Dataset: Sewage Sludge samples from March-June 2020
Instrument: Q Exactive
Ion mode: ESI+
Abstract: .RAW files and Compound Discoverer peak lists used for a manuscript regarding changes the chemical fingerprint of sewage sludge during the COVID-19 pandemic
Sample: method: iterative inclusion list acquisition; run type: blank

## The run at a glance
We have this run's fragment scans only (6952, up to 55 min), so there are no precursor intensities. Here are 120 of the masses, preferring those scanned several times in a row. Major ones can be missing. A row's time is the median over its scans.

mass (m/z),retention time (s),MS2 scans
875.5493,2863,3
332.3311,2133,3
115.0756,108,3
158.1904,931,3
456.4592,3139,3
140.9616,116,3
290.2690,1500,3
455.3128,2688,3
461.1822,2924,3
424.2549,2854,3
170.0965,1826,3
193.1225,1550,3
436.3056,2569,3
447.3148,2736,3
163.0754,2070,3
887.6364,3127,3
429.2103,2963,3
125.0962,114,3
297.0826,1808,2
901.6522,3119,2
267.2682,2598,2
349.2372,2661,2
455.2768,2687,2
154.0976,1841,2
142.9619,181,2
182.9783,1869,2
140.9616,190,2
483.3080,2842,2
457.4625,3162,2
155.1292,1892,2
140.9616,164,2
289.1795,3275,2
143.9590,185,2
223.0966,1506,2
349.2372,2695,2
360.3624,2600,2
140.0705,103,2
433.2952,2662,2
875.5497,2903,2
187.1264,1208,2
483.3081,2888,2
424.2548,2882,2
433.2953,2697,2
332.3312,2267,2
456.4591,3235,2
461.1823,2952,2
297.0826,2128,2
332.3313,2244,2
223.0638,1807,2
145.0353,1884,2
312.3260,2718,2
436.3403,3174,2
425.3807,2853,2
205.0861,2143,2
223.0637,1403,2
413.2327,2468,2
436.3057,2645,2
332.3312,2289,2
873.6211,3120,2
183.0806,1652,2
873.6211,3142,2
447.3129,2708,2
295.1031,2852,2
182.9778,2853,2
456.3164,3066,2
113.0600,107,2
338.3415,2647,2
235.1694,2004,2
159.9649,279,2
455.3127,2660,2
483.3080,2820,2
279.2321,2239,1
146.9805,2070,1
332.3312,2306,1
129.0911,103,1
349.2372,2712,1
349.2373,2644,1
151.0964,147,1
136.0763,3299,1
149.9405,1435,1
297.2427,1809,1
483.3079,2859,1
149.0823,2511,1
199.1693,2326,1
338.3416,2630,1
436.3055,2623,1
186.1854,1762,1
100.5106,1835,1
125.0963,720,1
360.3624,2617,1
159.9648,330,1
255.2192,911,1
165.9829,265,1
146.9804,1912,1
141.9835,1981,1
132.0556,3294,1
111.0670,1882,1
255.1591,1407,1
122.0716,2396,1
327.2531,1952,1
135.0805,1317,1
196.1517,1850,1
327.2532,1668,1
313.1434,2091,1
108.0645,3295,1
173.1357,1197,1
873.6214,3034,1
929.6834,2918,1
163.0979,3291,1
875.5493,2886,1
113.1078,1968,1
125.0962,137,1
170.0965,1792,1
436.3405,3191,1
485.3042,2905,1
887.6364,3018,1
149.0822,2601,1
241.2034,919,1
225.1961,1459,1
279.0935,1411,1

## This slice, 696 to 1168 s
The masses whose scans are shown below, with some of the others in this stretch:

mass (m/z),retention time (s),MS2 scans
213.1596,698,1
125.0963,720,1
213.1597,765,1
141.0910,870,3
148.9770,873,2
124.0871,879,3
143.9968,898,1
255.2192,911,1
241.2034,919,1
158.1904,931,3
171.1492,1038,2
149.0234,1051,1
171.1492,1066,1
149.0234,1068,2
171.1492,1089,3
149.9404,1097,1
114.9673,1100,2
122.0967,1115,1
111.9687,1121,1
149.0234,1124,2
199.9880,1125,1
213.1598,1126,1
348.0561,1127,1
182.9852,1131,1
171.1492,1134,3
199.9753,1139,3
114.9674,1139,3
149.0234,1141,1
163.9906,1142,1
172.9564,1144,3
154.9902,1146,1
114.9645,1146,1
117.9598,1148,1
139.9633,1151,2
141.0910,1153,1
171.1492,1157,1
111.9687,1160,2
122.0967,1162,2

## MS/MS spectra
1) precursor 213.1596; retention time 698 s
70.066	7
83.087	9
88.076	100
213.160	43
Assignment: Likely formula C11H20N2O2 ([M+H]+, ion C11H21N2O2+). Class: Oxazinanes.
Assigned peaks: 70.066 C4H8N+ | 83.087 C6H11+ | 88.076 C4H10NO+ | 213.160 C11H21N2O2+ precursor
Ranked candidates for C11H20N2O2 [M+H]+: N-cyclohexylmorpholine-4-carboxamide, O=C(NC1CCCCC1)N1CCOCC1 (0.21) | other (0.79)

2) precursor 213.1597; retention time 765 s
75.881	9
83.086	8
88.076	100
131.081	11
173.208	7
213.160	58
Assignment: Likely formula C11H20N2O2 ([M+H]+, ion C11H21N2O2+).
Assigned peaks: 83.086 C6H11+ | 88.076 C4H10NO+ | 131.081 C5H11N2O2+ loss of C6H10 | 213.160 C11H21N2O2+ precursor

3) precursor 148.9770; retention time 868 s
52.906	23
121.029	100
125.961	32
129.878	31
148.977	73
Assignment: Likely inorganic or metal-containing ion.

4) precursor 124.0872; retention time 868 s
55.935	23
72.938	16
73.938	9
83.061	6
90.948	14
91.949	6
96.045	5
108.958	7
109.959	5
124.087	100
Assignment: Likely inorganic or metal-containing ion.

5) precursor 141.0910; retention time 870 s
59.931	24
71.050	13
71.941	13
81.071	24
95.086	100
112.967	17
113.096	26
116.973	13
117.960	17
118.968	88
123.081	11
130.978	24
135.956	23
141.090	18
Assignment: Likely formula C8H12O2 ([M+H]+, ion C8H13O2+). Some main peaks are unassigned, so the spectrum may be mixed.

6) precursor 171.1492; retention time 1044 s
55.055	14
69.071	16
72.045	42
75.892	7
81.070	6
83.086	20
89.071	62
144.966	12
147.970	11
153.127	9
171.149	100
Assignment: Likely formula C9H18N2O ([M+H]+, ion C9H19N2O+).
Assigned peaks: 55.055 C4H7+ | 69.071 C5H9+ | 72.045 C3H6NO+ loss of C6H13N | 81.070 C6H9+ loss of C3H10N2O | 83.086 C6H11+ loss of C3H8N2O | 89.071 C3H9N2O+ loss of C6H10 | 171.149 C9H19N2O+ precursor
Ranked candidates for C9H18N2O [M+H]+: 3-Cyclohexyl-1,1-dimethylurea, CN(C)C(=O)NC1CCCCC1 (0.49) | other (0.51)

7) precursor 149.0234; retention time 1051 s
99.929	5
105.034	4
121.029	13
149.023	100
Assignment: Ion formula C8H5O3+; adduct and structure open.
Assigned peaks: 105.034 C7H5O+ loss of CO2 | 121.029 C7H5O2+ loss of CO | 149.023 C8H5O3+ precursor

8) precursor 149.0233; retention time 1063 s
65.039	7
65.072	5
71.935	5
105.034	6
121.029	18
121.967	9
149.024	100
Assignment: Ion formula C8H5O3+; adduct and structure open.
Assigned peaks: 65.039 C5H5+ loss of C3O3 | 105.034 C7H5O+ loss of CO2 | 121.029 C7H5O2+ loss of CO | 149.024 C8H5O3+ precursor

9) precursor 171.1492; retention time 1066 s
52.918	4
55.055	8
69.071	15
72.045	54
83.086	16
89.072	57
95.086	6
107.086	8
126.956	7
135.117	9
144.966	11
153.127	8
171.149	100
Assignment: Likely formula C9H18N2O ([M+H]+, ion C9H19N2O+).
Assigned peaks: 55.055 C4H7+ | 69.071 C5H9+ | 72.045 C3H6NO+ loss of C6H13N | 83.086 C6H11+ loss of C3H8N2O | 89.072 C3H9N2O+ loss of C6H10 | 95.086 C7H11+ loss of C2H8N2O | 107.086 C8H11+ | 171.149 C9H19N2O+ precursor
Ranked candidates for C9H18N2O [M+H]+: 3-Cyclohexyl-1,1-dimethylurea, CN(C)C(=O)NC1CCCCC1 (0.49) | other (0.51)

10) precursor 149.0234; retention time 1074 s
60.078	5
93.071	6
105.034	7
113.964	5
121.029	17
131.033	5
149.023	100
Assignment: Ion formula C8H5O3+; adduct and structure open.
Assigned peaks: 105.034 C7H5O+ loss of CO2 | 121.029 C7H5O2+ loss of CO | 149.023 C8H5O3+ precursor

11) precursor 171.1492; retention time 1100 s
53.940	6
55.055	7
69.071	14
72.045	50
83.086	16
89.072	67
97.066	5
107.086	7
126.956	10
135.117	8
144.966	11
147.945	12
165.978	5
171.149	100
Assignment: Likely formula C9H18N2O ([M+H]+, ion C9H19N2O+).
Assigned peaks: 55.055 C4H7+ | 69.071 C5H9+ | 72.045 C3H6NO+ loss of C6H13N | 83.086 C6H11+ loss of C3H8N2O | 89.072 C3H9N2O+ loss of C6H10 | 97.066 C6H9O+ loss of C3H10N2 | 107.086 C8H11+ | 171.149 C9H19N2O+ precursor
Ranked candidates for C9H18N2O [M+H]+: 3-Cyclohexyl-1,1-dimethylurea, CN(C)C(=O)NC1CCCCC1 (0.49) | other (0.51)

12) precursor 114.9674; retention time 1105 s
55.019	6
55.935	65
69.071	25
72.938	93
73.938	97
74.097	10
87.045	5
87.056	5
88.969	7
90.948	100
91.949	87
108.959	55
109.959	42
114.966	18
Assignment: Likely inorganic or metal-containing ion.

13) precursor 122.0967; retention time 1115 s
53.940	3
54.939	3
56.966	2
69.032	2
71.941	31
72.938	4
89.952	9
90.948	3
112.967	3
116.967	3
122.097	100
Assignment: Likely inorganic or metal-containing ion.

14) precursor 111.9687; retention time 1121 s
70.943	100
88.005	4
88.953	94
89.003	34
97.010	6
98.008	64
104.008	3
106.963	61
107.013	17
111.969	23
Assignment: Likely inorganic or metal-containing ion.

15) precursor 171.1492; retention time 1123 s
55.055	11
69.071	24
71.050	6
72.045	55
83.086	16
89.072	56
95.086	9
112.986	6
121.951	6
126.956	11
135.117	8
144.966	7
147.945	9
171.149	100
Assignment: Likely formula C9H18N2O ([M+H]+, ion C9H19N2O+).
Assigned peaks: 55.055 C4H7+ | 69.071 C5H9+ | 71.050 C4H7O+ | 72.045 C3H6NO+ loss of C6H13N | 83.086 C6H11+ loss of C3H8N2O | 89.072 C3H9N2O+ loss of C6H10 | 95.086 C7H11+ loss of C2H8N2O | 171.149 C9H19N2O+ precursor
Ranked candidates for C9H18N2O [M+H]+: 3-Cyclohexyl-1,1-dimethylurea, CN(C)C(=O)NC1CCCCC1 (0.49) | other (0.51)

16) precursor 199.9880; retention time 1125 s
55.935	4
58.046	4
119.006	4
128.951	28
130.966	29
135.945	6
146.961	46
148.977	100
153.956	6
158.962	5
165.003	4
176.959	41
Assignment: Likely inorganic or metal-containing ion.

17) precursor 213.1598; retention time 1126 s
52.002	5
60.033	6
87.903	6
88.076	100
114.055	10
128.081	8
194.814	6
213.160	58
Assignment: Likely formula C11H20N2O2 ([M+H]+, ion C11H21N2O2+).
Assigned peaks: 88.076 C4H10NO+ | 114.055 C5H8NO2+ loss of C6H13N | 213.160 C11H21N2O2+ precursor

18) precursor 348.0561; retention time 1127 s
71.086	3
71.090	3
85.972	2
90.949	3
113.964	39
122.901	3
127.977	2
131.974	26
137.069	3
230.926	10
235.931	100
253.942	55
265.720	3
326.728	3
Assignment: Likely inorganic or metal-containing ion.

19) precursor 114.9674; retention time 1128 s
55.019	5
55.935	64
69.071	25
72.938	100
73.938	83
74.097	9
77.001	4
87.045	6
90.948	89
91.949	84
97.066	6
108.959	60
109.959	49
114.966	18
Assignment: Likely inorganic or metal-containing ion.

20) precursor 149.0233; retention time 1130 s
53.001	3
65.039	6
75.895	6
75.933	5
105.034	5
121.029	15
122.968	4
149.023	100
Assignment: Ion formula C8H5O3+; adduct and structure open.
Assigned peaks: 65.039 C5H5+ loss of C3O3 | 105.034 C7H5O+ loss of CO2 | 121.029 C7H5O2+ loss of CO | 149.023 C8H5O3+ precursor

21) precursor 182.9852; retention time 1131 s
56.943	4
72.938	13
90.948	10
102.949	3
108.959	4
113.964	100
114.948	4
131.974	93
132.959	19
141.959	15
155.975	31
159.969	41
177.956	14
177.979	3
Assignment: Likely inorganic or metal-containing ion.

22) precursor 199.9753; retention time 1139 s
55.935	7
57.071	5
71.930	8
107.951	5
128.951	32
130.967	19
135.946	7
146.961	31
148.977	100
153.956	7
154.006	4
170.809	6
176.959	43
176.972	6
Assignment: Likely inorganic or metal-containing ion.

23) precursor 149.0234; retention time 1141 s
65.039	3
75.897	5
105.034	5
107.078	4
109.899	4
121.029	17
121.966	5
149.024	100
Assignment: Ion formula C8H5O3+; adduct and structure open.
Assigned peaks: 65.039 C5H5+ loss of C3O3 | 105.034 C7H5O+ loss of CO2 | 121.029 C7H5O2+ loss of CO | 149.024 C8H5O3+ precursor

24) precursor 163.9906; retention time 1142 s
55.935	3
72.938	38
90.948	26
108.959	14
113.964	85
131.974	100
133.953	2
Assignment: Likely inorganic or metal-containing ion.

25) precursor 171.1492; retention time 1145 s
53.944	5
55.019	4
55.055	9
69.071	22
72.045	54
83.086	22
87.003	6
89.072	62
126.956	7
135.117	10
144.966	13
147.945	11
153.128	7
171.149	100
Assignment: Likely formula C9H18N2O ([M+H]+, ion C9H19N2O+).
Assigned peaks: 55.019 C3H3O+ | 55.055 C4H7+ | 69.071 C5H9+ | 72.045 C3H6NO+ loss of C6H13N | 83.086 C6H11+ loss of C3H8N2O | 89.072 C3H9N2O+ loss of C6H10 | 171.149 C9H19N2O+ precursor
Ranked candidates for C9H18N2O [M+H]+: 3-Cyclohexyl-1,1-dimethylurea, CN(C)C(=O)NC1CCCCC1 (0.49) | other (0.51)

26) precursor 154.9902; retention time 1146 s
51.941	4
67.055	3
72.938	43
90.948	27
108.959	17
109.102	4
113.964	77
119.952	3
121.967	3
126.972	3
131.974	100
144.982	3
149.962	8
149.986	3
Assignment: Likely inorganic or metal-containing ion.

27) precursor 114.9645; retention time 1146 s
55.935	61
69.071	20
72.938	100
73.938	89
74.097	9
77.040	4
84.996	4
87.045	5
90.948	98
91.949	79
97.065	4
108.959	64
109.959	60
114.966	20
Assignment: Likely inorganic or metal-containing ion.

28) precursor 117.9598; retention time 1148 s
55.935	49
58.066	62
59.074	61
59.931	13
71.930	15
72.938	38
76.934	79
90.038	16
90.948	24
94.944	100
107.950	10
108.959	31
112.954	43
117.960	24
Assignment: Likely inorganic or metal-containing ion.

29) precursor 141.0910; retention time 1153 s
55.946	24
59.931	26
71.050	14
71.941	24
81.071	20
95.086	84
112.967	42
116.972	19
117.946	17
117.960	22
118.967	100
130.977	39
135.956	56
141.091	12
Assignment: Likely formula C8H12O2 ([M+H]+, ion C8H13O2+). Some main peaks are unassigned, so the spectrum may be mixed.

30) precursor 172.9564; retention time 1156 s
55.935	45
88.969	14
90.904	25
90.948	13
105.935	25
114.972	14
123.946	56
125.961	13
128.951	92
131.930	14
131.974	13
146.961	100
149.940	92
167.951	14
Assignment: Likely inorganic or metal-containing ion.

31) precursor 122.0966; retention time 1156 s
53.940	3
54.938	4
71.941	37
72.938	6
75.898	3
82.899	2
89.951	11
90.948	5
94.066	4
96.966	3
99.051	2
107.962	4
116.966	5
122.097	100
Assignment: Likely inorganic or metal-containing ion.

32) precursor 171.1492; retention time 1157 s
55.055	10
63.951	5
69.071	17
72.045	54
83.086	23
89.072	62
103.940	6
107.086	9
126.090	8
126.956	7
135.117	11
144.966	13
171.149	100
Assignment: Likely formula C9H18N2O ([M+H]+, ion C9H19N2O+).
Assigned peaks: 55.055 C4H7+ | 69.071 C5H9+ | 72.045 C3H6NO+ loss of C6H13N | 83.086 C6H11+ loss of C3H8N2O | 89.072 C3H9N2O+ loss of C6H10 | 107.086 C8H11+ | 171.149 C9H19N2O+ precursor
Ranked candidates for C9H18N2O [M+H]+: 3-Cyclohexyl-1,1-dimethylurea, CN(C)C(=O)NC1CCCCC1 (0.49) | other (0.51)

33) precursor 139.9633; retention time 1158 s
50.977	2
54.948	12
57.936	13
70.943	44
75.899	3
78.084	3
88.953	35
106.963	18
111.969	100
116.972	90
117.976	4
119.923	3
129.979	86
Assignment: Likely inorganic or metal-containing ion.

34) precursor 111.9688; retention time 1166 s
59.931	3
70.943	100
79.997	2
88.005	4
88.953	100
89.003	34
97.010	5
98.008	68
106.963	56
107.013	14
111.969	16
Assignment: Likely inorganic or metal-containing ion.

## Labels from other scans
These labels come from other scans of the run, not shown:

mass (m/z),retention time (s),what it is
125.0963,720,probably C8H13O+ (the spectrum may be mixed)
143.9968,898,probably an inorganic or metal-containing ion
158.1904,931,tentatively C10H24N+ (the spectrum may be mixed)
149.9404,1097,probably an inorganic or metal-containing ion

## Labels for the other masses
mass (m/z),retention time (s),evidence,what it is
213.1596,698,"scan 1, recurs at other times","probably C11H20N2O2 [M+H]+ (perhaps background, or a peak's tail)"
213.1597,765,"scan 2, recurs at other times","probably C11H20N2O2 [M+H]+ (perhaps background, or a peak's tail)"
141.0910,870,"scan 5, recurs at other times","probably C8H12O2 [M+H]+ (the spectrum may be mixed) (perhaps background, or a peak's tail)"
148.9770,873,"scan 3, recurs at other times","probably an inorganic or metal-containing ion (perhaps background, or a peak's tail)"
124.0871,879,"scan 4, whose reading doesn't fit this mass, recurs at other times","unassigned (perhaps background, or a peak's tail)"
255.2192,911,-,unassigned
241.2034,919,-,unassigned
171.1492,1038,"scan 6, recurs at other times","probably C9H18N2O [M+H]+ (perhaps background, or a peak's tail)"
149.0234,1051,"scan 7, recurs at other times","C8H5O3+ (perhaps background, or a peak's tail)"
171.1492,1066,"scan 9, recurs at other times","probably C9H18N2O [M+H]+ (perhaps background, or a peak's tail)"
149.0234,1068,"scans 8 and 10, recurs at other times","C8H5O3+ (perhaps background, or a peak's tail)"
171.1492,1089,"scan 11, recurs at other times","probably C9H18N2O [M+H]+ (perhaps background, or a peak's tail)"
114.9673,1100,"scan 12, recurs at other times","probably an inorganic or metal-containing ion (perhaps background, or a peak's tail)"
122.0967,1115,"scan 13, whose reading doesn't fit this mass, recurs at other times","unassigned (perhaps background, or a peak's tail)"
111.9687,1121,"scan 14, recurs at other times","probably an inorganic or metal-containing ion (perhaps background, or a peak's tail)"
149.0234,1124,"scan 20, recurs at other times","C8H5O3+ (perhaps background, or a peak's tail)"
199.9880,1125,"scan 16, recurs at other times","probably an inorganic or metal-containing ion (perhaps background, or a peak's tail)"
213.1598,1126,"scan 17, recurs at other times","probably C11H20N2O2 [M+H]+ (perhaps background, or a peak's tail)"
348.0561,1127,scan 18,probably an inorganic or metal-containing ion
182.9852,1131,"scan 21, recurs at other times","probably an inorganic or metal-containing ion (perhaps background, or a peak's tail)"
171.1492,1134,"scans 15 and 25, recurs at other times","probably C9H18N2O [M+H]+ (perhaps background, or a peak's tail)"
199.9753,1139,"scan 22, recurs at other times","probably an inorganic or metal-containing ion (perhaps background, or a peak's tail)"
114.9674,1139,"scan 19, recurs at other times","probably an inorganic or metal-containing ion (perhaps background, or a peak's tail)"
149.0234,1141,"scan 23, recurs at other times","C8H5O3+ (perhaps background, or a peak's tail)"
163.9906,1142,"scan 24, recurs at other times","probably an inorganic or metal-containing ion (perhaps background, or a peak's tail)"
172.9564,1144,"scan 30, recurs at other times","probably an inorganic or metal-containing ion (perhaps background, or a peak's tail)"
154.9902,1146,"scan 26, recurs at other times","probably an inorganic or metal-containing ion (perhaps background, or a peak's tail)"
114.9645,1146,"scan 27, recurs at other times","probably an inorganic or metal-containing ion (perhaps background, or a peak's tail)"
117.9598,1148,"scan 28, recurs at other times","probably an inorganic or metal-containing ion (perhaps background, or a peak's tail)"
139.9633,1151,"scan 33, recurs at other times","probably an inorganic or metal-containing ion (perhaps background, or a peak's tail)"
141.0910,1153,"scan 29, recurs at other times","probably C8H12O2 [M+H]+ (the spectrum may be mixed) (perhaps background, or a peak's tail)"
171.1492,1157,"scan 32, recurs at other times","probably C9H18N2O [M+H]+ (perhaps background, or a peak's tail)"
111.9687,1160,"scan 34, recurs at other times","probably an inorganic or metal-containing ion (perhaps background, or a peak's tail)"
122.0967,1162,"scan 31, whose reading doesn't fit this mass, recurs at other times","unassigned (perhaps background, or a peak's tail)"